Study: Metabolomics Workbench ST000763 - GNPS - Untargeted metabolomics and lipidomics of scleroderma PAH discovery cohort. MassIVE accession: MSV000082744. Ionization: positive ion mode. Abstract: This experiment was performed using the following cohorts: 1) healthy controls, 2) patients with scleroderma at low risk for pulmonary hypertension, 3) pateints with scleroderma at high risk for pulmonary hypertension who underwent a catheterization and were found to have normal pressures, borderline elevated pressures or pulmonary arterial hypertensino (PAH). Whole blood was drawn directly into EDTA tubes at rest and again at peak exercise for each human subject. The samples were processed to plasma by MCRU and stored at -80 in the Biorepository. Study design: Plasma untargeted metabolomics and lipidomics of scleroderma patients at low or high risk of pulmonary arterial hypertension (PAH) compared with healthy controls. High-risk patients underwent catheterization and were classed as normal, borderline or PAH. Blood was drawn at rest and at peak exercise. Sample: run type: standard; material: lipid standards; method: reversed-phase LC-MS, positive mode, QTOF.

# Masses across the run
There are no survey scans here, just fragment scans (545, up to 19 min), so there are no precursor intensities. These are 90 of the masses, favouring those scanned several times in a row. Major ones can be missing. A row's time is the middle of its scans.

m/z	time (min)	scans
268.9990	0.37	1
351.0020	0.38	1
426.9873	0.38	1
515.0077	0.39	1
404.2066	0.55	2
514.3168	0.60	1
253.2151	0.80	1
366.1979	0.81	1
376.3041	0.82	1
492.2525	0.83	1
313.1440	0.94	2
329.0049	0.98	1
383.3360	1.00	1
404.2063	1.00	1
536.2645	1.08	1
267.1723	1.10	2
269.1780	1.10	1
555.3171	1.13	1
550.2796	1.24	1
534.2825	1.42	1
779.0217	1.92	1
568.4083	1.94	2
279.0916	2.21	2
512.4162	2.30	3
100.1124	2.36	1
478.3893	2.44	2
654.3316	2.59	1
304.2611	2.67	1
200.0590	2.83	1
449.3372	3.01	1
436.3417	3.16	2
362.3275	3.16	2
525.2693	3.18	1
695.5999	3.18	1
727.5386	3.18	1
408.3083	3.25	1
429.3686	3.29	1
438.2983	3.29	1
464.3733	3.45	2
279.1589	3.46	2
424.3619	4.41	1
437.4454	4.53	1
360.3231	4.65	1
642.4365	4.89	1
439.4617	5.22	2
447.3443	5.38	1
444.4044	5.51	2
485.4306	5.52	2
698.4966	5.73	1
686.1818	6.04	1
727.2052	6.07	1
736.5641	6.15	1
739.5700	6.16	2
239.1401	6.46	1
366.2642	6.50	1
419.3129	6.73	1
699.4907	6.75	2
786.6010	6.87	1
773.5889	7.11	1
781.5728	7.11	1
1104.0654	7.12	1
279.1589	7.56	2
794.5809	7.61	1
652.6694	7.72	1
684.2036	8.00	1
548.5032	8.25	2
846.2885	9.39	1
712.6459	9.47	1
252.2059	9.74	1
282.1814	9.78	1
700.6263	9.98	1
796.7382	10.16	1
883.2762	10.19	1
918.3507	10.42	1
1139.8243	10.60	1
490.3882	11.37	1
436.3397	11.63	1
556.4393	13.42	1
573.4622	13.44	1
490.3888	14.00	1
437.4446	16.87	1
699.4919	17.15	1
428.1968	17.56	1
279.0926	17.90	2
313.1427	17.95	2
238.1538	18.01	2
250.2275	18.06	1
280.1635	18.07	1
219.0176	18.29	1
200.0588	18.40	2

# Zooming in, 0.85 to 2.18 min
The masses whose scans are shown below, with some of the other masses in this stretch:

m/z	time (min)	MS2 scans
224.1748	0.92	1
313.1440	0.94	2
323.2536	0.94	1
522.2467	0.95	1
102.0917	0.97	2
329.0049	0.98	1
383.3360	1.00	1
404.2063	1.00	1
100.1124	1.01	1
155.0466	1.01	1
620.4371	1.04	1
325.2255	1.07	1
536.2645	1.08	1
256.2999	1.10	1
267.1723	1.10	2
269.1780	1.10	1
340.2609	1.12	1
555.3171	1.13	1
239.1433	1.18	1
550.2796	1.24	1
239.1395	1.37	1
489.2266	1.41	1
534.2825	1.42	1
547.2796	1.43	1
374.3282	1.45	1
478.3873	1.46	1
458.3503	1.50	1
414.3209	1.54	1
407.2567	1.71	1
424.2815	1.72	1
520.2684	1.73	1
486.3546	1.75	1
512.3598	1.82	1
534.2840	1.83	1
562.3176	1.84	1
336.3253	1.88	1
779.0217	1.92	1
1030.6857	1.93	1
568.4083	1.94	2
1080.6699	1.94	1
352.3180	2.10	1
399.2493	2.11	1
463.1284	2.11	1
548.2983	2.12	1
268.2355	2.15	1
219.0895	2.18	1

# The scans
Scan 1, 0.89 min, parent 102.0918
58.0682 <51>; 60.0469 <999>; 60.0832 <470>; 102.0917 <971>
Best ion formula, uncertain: C5H12NO+.

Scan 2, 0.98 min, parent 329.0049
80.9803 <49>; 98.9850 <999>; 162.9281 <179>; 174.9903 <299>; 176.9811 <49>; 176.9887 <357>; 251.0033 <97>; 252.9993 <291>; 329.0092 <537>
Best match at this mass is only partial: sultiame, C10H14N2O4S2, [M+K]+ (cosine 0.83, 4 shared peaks). No confident formula.

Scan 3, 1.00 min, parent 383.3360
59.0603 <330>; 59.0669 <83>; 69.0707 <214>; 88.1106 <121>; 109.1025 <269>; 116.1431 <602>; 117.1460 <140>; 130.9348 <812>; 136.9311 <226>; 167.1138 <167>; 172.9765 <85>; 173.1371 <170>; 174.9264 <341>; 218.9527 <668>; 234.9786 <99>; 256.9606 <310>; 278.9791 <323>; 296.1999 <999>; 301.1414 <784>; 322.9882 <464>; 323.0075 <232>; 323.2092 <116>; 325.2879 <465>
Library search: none. No confident formula. By mass alone: 116.1431 C7H18N+, 109.1025 C8H13+, 69.0707 C5H9+, 59.0603 C2H7N2+.

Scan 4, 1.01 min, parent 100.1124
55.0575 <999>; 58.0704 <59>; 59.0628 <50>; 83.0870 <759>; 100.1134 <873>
The ion is C6H14N+.

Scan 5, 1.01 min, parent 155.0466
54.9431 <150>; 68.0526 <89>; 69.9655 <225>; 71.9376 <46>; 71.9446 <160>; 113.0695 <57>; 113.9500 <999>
Reads as inorganic or metal-containing ion.

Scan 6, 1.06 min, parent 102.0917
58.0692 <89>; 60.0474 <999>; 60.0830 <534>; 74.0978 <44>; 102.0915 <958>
Best ion formula, uncertain: C5H12NO+.

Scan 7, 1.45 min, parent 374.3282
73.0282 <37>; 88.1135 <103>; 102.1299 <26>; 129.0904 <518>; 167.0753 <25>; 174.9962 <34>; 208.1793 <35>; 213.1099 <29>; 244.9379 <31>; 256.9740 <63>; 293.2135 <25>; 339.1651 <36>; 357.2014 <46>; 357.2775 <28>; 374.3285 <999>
Best ion formula, uncertain: C21H44NO4+. A better scan would help confirm this.
Fragment ions:
- 73.0282: C3H5O2+
- 129.0904: C7H13O2+
- 374.3285: C21H44NO4+ precursor

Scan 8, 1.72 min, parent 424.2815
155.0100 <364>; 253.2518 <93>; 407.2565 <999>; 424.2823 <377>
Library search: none. Candidate ion formulas, none certain: C20H43NO6P+ 0.67. Assuming C20H43NO6P+: peaks explained: 407.2565 C20H40O6P+, 253.2518 C17H33O+, 155.0100 C3H8O5P+. Neutral losses: NH3 to 407.2565.

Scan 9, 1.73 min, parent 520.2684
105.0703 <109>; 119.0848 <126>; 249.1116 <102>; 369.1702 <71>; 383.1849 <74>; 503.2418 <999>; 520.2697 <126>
Best ion formula, uncertain: C31H38NO6+.
Fragment ions:
- 105.0703: C8H9+
- 119.0848: C9H11+
- 249.1116: C14H17O4+
- 369.1702: C22H25O5+
- 383.1849: C23H27O5+
- 503.2418: C31H35O6+ (loss of NH3)
- 520.2697: C31H38NO6+ precursor

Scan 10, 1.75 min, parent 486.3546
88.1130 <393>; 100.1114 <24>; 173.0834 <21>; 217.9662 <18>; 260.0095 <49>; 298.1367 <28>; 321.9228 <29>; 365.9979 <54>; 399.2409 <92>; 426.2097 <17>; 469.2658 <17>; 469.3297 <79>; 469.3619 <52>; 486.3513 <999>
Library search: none. Candidate ion formulas, none certain: C30H48NO4+ 0.34. Neutral losses: NH3 to 469.3297. By mass alone: 100.1114 C6H14N+, 88.1130 C5H14N+.

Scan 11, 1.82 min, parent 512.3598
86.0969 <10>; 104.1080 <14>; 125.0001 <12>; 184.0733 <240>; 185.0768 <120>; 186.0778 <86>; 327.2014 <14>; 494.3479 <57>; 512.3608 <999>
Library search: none. No confident formula. Neutral losses: H2O to 494.3479. By mass alone: 104.1080 C5H14NO+.

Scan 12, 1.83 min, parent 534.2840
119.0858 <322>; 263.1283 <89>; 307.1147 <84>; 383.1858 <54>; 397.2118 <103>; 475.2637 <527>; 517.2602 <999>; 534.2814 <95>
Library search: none. No confident formula. Neutral losses: NH3 to 517.2602. By mass alone: 119.0858 C9H11+.

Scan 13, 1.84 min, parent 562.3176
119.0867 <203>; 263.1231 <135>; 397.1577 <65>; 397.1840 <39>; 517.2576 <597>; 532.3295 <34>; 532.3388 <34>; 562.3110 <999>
Best ion formula, uncertain: C26H52KNO7P+. The selected precursor is its M+2 isotope peak.

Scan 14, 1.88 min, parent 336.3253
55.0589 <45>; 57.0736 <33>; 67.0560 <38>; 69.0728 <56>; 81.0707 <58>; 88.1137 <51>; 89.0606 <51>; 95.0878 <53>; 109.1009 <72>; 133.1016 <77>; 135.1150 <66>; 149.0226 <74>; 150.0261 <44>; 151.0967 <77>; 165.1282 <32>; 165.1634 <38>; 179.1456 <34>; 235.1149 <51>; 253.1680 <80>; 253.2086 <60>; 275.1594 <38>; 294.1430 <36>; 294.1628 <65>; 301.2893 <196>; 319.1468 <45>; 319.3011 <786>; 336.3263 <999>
Best ion formula, uncertain: C22H42NO+.
Fragment ions:
- 81.0707: C6H9+
- 109.1009: C8H13+
- 133.1016: C10H13+
- 165.1282: C11H17O+
- 165.1634: C12H21+
- 301.2893: C22H37+ (loss of H2O + NH3)
- 319.3011: C22H39O+ (loss of NH3)
- 336.3263: C22H42NO+ precursor

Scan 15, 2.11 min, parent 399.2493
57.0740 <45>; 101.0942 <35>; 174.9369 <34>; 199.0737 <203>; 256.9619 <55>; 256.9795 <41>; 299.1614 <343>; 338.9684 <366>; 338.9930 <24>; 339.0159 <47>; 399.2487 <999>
Best ion formula, uncertain: C18H40O7P+.

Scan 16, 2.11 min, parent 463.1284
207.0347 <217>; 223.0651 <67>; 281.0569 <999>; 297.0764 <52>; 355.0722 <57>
Reads as siloxane background ion. A better scan would help confirm this.

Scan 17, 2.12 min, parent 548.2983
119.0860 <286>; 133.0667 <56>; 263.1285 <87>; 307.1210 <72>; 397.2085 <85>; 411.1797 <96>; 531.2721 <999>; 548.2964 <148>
Likely formula C33H38O6 ([M+NH4]+, ion C33H42NO6+).
Fragment ions:
- 119.0860: C9H11+
- 263.1285: C15H19O4+
- 411.1797: C24H27O6+
- 531.2721: C33H39O6+ (loss of NH3)
- 548.2964: C33H42NO6+ precursor

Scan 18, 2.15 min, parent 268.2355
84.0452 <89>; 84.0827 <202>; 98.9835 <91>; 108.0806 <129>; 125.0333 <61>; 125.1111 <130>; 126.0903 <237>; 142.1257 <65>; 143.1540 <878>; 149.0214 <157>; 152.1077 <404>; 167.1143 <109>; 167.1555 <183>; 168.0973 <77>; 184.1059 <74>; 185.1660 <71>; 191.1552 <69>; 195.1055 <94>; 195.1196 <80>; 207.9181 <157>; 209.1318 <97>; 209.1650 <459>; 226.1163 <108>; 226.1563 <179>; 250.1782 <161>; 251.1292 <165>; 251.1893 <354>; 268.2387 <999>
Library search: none. No confident formula. By mass alone: 143.1540 C8H19N2+.

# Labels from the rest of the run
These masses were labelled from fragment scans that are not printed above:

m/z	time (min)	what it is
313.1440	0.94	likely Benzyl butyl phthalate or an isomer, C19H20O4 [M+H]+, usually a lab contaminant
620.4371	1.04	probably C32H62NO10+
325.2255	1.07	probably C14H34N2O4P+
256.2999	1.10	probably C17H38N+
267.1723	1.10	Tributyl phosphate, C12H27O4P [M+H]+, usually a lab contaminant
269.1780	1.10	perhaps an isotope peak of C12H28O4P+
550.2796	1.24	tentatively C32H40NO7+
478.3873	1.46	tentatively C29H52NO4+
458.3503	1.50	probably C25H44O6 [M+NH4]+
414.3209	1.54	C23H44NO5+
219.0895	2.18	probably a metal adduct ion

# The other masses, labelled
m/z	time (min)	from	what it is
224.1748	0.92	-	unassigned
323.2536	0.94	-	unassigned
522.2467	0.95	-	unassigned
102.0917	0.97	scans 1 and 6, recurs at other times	tentatively C5H12NO+ (perhaps background, or a peak's tail)
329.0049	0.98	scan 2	unassigned
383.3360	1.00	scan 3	unassigned
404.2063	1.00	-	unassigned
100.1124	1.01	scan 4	probably C6H14N+
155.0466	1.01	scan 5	probably an inorganic or metal-containing ion
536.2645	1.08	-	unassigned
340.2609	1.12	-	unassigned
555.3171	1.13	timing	probably [2M+Na]+ of the molecule that gives 267.1723 (Tributyl phosphate), usually a lab contaminant
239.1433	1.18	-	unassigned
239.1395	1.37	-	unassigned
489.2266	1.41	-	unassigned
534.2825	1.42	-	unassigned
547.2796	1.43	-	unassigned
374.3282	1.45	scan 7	tentatively C21H44NO4+
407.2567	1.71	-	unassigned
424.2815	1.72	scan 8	unassigned
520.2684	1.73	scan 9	tentatively C31H38NO6+
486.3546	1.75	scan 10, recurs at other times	unassigned (perhaps background, or a peak's tail)
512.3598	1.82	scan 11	unassigned
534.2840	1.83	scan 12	unassigned
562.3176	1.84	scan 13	perhaps an isotope peak of C26H52KNO7P+
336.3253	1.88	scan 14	tentatively C22H42NO+
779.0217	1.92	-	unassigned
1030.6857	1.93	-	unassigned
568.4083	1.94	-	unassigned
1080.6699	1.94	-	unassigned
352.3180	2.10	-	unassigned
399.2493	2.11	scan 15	tentatively C18H40O7P+
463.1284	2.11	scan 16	probably a siloxane background ion
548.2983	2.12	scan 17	probably C33H38O6 [M+NH4]+
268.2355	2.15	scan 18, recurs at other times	unassigned (perhaps background, or a peak's tail)

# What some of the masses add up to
- At 1.10 min, 2 masses probably come from one molecule, Tributyl phosphate (C12H27O4P), usually a lab contaminant: 267.1723 [M+H]+ and 555.3171 [2M+Na]+.